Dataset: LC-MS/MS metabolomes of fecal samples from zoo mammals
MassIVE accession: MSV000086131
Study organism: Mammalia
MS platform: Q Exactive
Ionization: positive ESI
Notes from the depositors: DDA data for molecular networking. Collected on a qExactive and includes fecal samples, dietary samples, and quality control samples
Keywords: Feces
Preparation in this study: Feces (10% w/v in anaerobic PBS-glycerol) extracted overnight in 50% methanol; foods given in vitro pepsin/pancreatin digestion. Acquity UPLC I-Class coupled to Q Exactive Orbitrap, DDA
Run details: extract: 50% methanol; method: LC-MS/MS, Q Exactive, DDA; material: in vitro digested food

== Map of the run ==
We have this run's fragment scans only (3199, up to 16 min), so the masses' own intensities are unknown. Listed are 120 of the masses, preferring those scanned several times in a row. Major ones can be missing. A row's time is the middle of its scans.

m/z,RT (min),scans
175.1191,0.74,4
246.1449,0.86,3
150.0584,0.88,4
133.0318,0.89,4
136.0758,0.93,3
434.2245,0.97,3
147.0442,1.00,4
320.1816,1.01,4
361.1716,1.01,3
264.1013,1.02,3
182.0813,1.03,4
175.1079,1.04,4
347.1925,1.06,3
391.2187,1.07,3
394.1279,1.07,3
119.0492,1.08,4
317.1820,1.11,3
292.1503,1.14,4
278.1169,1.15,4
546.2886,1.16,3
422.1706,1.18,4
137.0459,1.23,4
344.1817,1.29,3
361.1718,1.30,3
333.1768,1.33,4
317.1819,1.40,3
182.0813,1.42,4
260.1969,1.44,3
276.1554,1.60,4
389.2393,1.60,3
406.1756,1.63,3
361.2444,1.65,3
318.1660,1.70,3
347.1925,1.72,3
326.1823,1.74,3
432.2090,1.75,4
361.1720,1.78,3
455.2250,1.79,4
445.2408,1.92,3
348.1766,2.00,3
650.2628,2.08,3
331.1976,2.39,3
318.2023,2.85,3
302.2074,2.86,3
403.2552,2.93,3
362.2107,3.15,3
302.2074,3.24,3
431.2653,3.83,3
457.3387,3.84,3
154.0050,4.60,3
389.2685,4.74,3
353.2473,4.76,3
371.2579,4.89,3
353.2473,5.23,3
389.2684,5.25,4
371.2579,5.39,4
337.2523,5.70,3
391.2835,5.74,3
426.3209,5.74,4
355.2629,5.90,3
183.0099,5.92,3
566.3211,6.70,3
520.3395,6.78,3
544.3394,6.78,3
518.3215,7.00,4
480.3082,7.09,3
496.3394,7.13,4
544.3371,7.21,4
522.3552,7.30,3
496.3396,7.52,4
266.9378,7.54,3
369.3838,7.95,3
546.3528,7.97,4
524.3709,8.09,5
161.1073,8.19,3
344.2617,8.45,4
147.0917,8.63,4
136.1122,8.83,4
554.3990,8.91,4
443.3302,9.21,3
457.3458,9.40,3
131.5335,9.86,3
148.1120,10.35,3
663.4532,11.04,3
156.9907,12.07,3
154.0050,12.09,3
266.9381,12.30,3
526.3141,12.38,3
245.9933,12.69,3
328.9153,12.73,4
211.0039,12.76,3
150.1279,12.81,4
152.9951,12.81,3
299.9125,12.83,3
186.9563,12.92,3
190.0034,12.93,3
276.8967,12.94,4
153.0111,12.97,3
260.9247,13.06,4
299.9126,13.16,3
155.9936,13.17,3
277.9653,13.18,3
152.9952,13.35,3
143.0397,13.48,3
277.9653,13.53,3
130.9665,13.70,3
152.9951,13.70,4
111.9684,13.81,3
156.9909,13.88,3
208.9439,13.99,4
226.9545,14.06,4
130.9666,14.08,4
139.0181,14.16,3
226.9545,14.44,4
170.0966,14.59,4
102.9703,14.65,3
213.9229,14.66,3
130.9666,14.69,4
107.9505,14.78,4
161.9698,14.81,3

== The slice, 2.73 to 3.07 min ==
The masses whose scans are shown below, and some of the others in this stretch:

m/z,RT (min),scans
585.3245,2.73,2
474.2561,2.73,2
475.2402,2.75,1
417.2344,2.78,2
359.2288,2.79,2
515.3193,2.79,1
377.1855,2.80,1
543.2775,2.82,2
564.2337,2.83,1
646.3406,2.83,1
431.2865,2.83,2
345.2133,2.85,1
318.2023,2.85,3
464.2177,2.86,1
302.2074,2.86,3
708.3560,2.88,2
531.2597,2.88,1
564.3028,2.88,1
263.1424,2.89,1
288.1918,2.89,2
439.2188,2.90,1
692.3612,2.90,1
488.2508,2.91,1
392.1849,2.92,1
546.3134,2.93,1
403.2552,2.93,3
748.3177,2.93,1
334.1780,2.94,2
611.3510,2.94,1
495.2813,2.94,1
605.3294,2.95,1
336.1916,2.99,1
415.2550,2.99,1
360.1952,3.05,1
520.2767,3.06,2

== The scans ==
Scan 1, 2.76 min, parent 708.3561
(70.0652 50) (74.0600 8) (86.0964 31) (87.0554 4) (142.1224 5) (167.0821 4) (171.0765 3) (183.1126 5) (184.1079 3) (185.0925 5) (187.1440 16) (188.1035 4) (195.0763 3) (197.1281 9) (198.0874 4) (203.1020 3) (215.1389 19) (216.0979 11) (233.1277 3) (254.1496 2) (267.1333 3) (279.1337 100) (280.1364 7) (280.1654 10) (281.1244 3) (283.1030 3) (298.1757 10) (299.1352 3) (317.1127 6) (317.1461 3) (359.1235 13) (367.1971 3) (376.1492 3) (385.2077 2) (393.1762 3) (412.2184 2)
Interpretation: Best ion formula, uncertain: C32H50N7O11+. This ion alone may not settle the call. Estimated probability 0.84.
Peaks:
  70.0652 C4H8N+
  74.0600 C3H8NO+
  86.0964 C5H12N+
  87.0554 C3H7N2O+
  142.1224 C8H16NO+
  183.1126 C9H15N2O2+
  185.0925 C8H13N2O3+
  187.1440 C9H19N2O2+
  188.1035 C7H14N3O3+
  197.1281 C10H17N2O2+
  215.1389 C10H19N2O3+
  216.0979 C8H14N3O4+
  279.1337 C14H19N2O4+
  280.1654 C14H22N3O3+
  298.1757 C14H24N3O4+
  317.1127 C16H17N2O5+
  359.1235 C18H19N2O6+

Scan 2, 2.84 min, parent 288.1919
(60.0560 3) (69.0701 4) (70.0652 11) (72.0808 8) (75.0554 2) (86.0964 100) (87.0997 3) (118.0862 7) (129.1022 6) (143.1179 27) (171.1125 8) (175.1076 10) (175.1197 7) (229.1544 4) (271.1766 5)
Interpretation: [M+H]+ of C13H25N3O4; a weak lead is Ile-Gly-Val, CCC(C)C(N)C(=O)NCC(=O)NC(C(=O)O)C(C)C or something close to it. Estimated probability 0.55. Likely class: Polypeptides.
Peaks:
  70.0652 C4H8N+
  72.0808 C4H10N+
  86.0964 C5H12N+
  118.0862 C5H12NO2+ (C8H14N2O2 lost)
  129.1022 C6H13N2O+ (C7H13NO3 lost)
  143.1179 C7H15N2O+ (C6H11NO3 lost)
  171.1125 C8H15N2O2+ (C5H11NO2 lost)
  175.1076 C7H15N2O3+ (C6H11NO lost)

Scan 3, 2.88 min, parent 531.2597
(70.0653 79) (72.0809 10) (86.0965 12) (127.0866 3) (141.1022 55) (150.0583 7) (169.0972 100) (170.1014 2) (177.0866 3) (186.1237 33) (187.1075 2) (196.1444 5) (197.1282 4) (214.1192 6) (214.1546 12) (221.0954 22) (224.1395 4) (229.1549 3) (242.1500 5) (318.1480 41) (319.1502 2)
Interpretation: Best ion formula, uncertain: C22H39N6O7S+. Estimated probability 0.70.
Ranked candidates for C22H38N6O7S [M+H]+:
  CSCCC(NC(=O)C(C)NC(=O)C1CCCN1C(=O)C(NC(=O)C(N)CC(N)=O)C(C)C)C(=O)O (in silico): 0.17
  other: 0.83
Peaks:
  70.0653 C4H8N+
  72.0809 C4H10N+
  86.0965 C5H12N+
  141.1022 C7H13N2O+
  150.0583 C5H12NO2S+
  169.0972 C8H13N2O2+
  186.1237 C8H16N3O2+
  196.1444 C10H18N3O+
  197.1282 C10H17N2O2+
  214.1192 C9H16N3O3+
  214.1546 C10H20N3O2+
  224.1395 C11H18N3O2+
  242.1500 C11H20N3O3+

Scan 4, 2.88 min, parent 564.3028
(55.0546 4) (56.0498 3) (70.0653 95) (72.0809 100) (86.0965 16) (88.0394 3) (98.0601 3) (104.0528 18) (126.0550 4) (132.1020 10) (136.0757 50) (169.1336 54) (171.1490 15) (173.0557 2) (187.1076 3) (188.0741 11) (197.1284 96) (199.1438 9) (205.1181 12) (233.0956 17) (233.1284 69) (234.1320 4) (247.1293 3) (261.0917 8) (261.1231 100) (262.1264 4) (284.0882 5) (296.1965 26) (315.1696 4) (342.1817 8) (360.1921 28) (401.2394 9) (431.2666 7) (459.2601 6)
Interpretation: Ion C27H42N5O8+, likely [M+H]+ of C27H41N5O8; structure open. Estimated probability 0.73.
Peaks:
  70.0653 C4H8N+
  72.0809 C4H10N+
  86.0965 C5H12N+
  132.1020 C6H14NO2+
  136.0757 C8H10NO+
  169.1336 C9H17N2O+
  171.1490 C9H19N2O+
  197.1284 C10H17N2O2+
  199.1438 C10H19N2O2+
  205.1181 C8H17N2O4+
  233.0956 C17H13O+
  233.1284 C13H17N2O2+
  261.1231 C14H17N2O3+
  284.0882 C11H14N3O6+
  296.1965 C15H26N3O3+
  342.1817 C19H24N3O3+
  360.1921 C19H26N3O4+
  401.2394 C18H33N4O6+ (C9H9NO2 lost)
  459.2601 C24H35N4O5+ (C3H7NO3 lost)

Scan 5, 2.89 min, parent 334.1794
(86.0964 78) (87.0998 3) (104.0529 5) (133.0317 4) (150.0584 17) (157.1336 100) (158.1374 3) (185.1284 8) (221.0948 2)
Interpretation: [M+H]+ of C14H27N3O4S; a weak lead is Ala-Leu-Met, CSCCC(NC(=O)C(CC(C)C)NC(=O)C(C)N)C(=O)O or something close to it. Estimated probability 0.51.
Ranked candidates for C14H27N3O4S [M+H]+:
  Ala-Leu-Met, CSCCC(NC(=O)C(CC(C)C)NC(=O)C(C)N)C(=O)O: 0.20
  Ala-Ile-Met, CCC(C)C(NC(=O)C(C)N)C(=O)NC(CCSC)C(=O)O: 0.12
  other: 0.68
Peaks:
  86.0964 C5H12N+
  104.0529 C4H10NS+
  133.0317 C5H9O2S+
  150.0584 C5H12NO2S+ (C9H16N2O2 lost)
  157.1336 C8H17N2O+ (C6H11NO3S lost)
  185.1284 C9H17N2O2+ (C5H11NO2S lost)

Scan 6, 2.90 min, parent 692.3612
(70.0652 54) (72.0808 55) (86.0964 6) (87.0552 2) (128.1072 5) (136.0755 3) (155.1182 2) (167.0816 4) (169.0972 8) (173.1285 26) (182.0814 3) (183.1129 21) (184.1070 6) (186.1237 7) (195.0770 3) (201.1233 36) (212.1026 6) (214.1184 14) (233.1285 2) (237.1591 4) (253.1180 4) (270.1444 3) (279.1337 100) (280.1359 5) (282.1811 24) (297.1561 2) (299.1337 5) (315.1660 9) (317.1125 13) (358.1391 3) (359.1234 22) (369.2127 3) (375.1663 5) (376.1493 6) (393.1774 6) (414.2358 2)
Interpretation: Best ion formula, uncertain: C32H50N7O10+. Estimated probability 0.73.
Peaks:
  70.0652 C4H8N+
  72.0808 C4H10N+
  86.0964 C5H12N+
  128.1072 C7H14NO+
  169.0972 C8H13N2O2+
  173.1285 C8H17N2O2+
  183.1129 C9H15N2O2+
  186.1237 C8H16N3O2+
  201.1233 C9H17N2O3+
  212.1026 C9H14N3O3+
  214.1184 C9H16N3O3+
  253.1180 C12H17N2O4+
  279.1337 C14H19N2O4+
  282.1811 C14H24N3O3+
  299.1337 C11H23O9+
  317.1125 C16H17N2O5+
  359.1234 C18H19N2O6+
  375.1663 C18H23N4O5+
  376.1493 C18H22N3O6+
  393.1774 C18H25N4O6+

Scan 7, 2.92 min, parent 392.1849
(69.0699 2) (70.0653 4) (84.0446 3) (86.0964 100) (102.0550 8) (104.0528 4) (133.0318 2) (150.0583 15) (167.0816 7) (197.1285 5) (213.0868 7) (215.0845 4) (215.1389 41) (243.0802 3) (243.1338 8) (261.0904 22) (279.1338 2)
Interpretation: [M+H]+ of C16H29N3O6S; a weak lead is Ile-Met-Glu, CCC(C)C(N)C(=O)NC(CCSC)C(=O)NC(CCC(=O)O)C(=O)O or something close to it. Estimated probability 0.51. Likely class: Polypeptides.
Peaks:
  70.0653 C4H8N+
  86.0964 C5H12N+
  102.0550 C4H8NO2+
  150.0583 C5H12NO2S+
  167.0816 C8H11N2O2+
  197.1285 C10H17N2O2+ (C6H13NO4S lost)
  213.0868 C9H13N2O4+ (C7H17NO2S lost)
  215.1389 C10H19N2O3+ (C6H11NO3S lost)
  243.1338 C11H19N2O4+ (C5H11NO2S lost)
  261.0904 C10H17N2O4S+ (C6H13NO2 lost)

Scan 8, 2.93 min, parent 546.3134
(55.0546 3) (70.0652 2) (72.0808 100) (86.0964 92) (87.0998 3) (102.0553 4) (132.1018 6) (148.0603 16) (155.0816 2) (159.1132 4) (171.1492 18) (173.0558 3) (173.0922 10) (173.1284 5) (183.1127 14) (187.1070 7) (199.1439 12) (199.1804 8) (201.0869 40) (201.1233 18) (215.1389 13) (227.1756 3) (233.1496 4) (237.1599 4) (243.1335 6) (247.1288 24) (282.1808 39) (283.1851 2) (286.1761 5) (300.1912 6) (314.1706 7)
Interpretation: Best ion formula, uncertain: C24H44N5O9+. Estimated probability 0.51.
Peaks:
  72.0808 C4H10N+
  86.0964 C5H12N+
  132.1018 C6H14NO2+
  148.0603 C5H10NO4+
  171.1492 C9H19N2O+
  173.0922 C7H13N2O3+
  173.1284 C8H17N2O2+
  183.1127 C9H15N2O2+
  187.1070 C8H15N2O3+
  199.1439 C10H19N2O2+
  199.1804 C11H23N2O+
  201.0869 C8H13N2O4+
  201.1233 C9H17N2O3+
  215.1389 C10H19N2O3+
  243.1335 C11H19N2O4+
  247.1288 C10H19N2O5+
  282.1808 C14H24N3O3+
  286.1761 C13H24N3O4+
  300.1912 C14H26N3O4+
  314.1706 C14H24N3O5+

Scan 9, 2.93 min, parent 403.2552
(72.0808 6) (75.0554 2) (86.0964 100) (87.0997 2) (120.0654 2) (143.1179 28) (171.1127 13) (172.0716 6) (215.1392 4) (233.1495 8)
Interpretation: Ion C18H35N4O6+, likely [M+H]+ of C18H34N4O6; structure open. Estimated probability 0.99. Likely class: Polypeptides.
Peaks:
  72.0808 C4H10N+
  86.0964 C5H12N+
  143.1179 C7H15N2O+
  171.1127 C8H15N2O2+
  172.0716 C6H10N3O3+
  233.1495 C10H21N2O4+ (C8H14N2O2 lost)

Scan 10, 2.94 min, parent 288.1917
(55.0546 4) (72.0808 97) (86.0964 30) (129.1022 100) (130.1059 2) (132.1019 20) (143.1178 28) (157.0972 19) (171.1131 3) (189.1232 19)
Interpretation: Ion C13H26N3O4+, likely [M+H]+ of C13H25N3O4; structure open. Estimated probability 0.98. Likely class: Carboxylic acids and derivatives.
Ranked candidates for C13H25N3O4 [M+H]+:
  Gly-Val-Leu, CC(C)CC(NC(=O)C(NC(=O)CN)C(C)C)C(=O)O: 0.32
  Gly-Val-Ile, CCC(C)C(NC(=O)C(NC(=O)CN)C(C)C)C(=O)O: 0.07
  other: 0.61
Peaks:
  55.0546 C4H7+
  72.0808 C4H10N+
  86.0964 C5H12N+
  129.1022 C6H13N2O+ (C7H13NO3 lost)
  132.1019 C6H14NO2+ (C7H12N2O2 lost)
  143.1178 C7H15N2O+ (C6H11NO3 lost)
  157.0972 C7H13N2O2+ (C6H13NO2 lost)
  189.1232 C8H17N2O3+ (C5H9NO lost)

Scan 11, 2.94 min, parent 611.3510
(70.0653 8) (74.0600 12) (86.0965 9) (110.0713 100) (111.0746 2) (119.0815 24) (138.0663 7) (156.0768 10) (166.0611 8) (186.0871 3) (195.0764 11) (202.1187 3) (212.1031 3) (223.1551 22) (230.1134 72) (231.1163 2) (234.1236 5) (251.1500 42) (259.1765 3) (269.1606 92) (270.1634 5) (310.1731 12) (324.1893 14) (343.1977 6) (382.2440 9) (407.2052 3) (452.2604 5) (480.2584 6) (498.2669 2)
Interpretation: Best ion formula, uncertain: C27H47N8O8+. Estimated probability 0.80.
Peaks:
  70.0653 C4H8N+
  74.0600 C3H8NO+
  86.0965 C5H12N+
  110.0713 C5H8N3+
  119.0815 C4H11N2O2+
  138.0663 C6H8N3O+
  156.0768 C6H10N3O2+
  166.0611 C7H8N3O2+
  195.0764 C9H11N2O3+
  223.1551 C11H19N4O+
  230.1134 C9H16N3O4+
  234.1236 C12H16N3O2+
  251.1500 C12H19N4O2+
  269.1606 C12H21N4O3+
  452.2604 C20H34N7O5+ (C7H13NO3 lost)

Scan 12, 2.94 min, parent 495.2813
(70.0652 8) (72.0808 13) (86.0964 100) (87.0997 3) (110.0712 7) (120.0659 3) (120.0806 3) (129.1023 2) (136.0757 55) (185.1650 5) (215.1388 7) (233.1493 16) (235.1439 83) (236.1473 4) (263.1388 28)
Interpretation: Best ion formula, uncertain: C24H39N4O7+. Estimated probability 0.81.
Peaks:
  70.0652 C4H8N+
  72.0808 C4H10N+
  86.0964 C5H12N+
  110.0712 C5H8N3+
  136.0757 C8H10NO+
  185.1650 C10H21N2O+
  215.1388 C10H19N2O3+
  233.1493 C10H21N2O4+
  235.1439 C13H19N2O2+
  263.1388 C14H19N2O3+

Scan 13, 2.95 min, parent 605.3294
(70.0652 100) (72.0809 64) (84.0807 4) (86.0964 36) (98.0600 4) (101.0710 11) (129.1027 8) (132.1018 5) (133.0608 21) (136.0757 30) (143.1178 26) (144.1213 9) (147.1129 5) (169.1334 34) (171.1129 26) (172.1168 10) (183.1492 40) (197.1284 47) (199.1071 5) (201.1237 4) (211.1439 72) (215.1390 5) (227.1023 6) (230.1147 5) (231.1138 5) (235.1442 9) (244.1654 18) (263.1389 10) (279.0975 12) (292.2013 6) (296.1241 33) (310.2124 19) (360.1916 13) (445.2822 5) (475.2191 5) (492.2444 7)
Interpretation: Ion C29H45N6O8+, likely [M+H]+ of C29H44N6O8; structure open. Estimated probability 0.77.
Ranked candidates:
  CCC(C)C(NC(=O)C1CCCN1C(=O)C(N)C(C)C)C(=O)NC(CC(N)=O)C(=O)NC(Cc1ccc(O)cc1)C(=O)O as [M+H]+ (in silico): 0.11
  CC(C)CC1NC(=O)C(C(C)C)NC(=O)C2CCCN2C(=O)C(CC(=O)O)NC(=O)C(Cc2ccc(O)cc2)NC1=O as [M+NH4]+: 0.04
  other: 0.85
Peaks:
  70.0652 C4H8N+
  72.0809 C4H10N+
  84.0807 C5H10N+
  86.0964 C5H12N+
  98.0600 C5H8NO+
  101.0710 C4H9N2O+
  129.1027 C6H13N2O+
  132.1018 C6H14NO2+
  133.0608 C4H9N2O3+
  136.0757 C8H10NO+
  143.1178 C7H15N2O+
  147.1129 C6H15N2O2+
  169.1334 C9H17N2O+
  171.1129 C8H15N2O2+
  183.1492 C10H19N2O+
  197.1284 C10H17N2O2+
  199.1071 C9H15N2O3+
  201.1237 C9H17N2O3+
  211.1439 C11H19N2O2+
  215.1390 C10H19N2O3+
  227.1023 C10H15N2O4+
  235.1442 C13H19N2O2+
  244.1654 C11H22N3O3+
  263.1389 C14H19N2O3+
  279.0975 C13H15N2O5+
  292.2013 C16H26N3O2+
  296.1241 C13H18N3O5+
  310.2124 C16H28N3O3+
  360.1916 C19H26N3O4+
  475.2191 C23H31N4O7+ (C6H14N2O lost)
  492.2444 C23H34N5O7+ (C6H11NO lost)

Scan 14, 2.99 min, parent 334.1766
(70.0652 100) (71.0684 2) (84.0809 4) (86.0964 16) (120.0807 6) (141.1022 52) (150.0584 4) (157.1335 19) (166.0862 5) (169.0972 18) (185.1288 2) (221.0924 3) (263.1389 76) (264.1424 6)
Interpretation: [M+H]+ of C17H23N3O4; probably Ala-Pro-Phe, CC(N)C(=O)N1CCCC1C(=O)NC(Cc1ccccc1)C(=O)O or a near isomer. Estimated probability 0.74. Likely class: Polypeptides.
Peaks:
  70.0652 C4H8N+
  84.0809 C5H10N+
  86.0964 C5H12N+
  120.0807 C8H10N+
  141.1022 C7H13N2O+ (C10H11NO3 lost)
  157.1335 C8H17N2O+ (C9H7NO3 lost)
  166.0862 C9H12NO2+ (C8H12N2O2 lost)
  169.0972 C8H13N2O2+ (C9H11NO2 lost)
  263.1389 C14H19N2O3+ (C3H5NO lost)

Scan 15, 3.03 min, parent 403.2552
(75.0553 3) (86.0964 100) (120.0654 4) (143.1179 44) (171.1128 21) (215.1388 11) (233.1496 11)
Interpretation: Ion C18H35N4O6+, likely [M+H]+ of C18H34N4O6; structure open. Estimated probability 0.99. Likely class: Polypeptides.
Peaks:
  86.0964 C5H12N+
  143.1179 C7H15N2O+
  171.1128 C8H15N2O2+
  215.1388 C10H19N2O3+ (C8H16N2O3 lost)
  233.1496 C10H21N2O4+ (C8H14N2O2 lost)

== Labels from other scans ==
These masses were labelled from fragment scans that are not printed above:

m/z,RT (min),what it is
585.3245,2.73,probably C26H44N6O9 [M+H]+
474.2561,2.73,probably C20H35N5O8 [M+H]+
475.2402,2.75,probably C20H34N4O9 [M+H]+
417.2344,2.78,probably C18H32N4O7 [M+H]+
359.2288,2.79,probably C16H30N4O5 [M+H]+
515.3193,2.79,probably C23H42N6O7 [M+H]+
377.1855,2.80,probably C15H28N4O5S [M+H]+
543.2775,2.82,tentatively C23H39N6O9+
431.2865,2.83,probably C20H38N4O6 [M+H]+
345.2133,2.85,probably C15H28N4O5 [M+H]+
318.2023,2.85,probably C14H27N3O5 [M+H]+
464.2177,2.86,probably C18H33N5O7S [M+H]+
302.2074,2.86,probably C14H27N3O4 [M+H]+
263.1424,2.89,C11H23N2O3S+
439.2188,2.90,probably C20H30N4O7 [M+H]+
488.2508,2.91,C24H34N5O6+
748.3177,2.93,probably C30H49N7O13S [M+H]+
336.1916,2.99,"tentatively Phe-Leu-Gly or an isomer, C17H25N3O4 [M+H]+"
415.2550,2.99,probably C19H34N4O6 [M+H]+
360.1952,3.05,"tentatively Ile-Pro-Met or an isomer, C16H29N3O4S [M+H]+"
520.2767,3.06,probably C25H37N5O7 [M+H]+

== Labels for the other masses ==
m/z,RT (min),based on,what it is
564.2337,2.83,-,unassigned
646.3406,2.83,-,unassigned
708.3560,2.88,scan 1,tentatively C32H50N7O11+
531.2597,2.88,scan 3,tentatively C22H39N6O7S+
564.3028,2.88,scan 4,probably C27H41N5O8 [M+H]+
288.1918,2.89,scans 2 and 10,"tentatively Ile-Gly-Val or an isomer, C13H25N3O4 [M+H]+"
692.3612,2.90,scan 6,tentatively C32H50N7O10+
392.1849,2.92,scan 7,"tentatively Ile-Met-Glu or an isomer, C16H29N3O6S [M+H]+"
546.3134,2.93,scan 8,tentatively C24H44N5O9+
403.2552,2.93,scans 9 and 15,probably C18H34N4O6 [M+H]+
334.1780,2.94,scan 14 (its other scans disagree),"likely Ala-Pro-Phe or an isomer, C17H23N3O4 [M+H]+"
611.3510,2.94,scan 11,tentatively C27H47N8O8+
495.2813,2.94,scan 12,tentatively C24H39N4O7+
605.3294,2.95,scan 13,probably C29H44N6O8 [M+H]+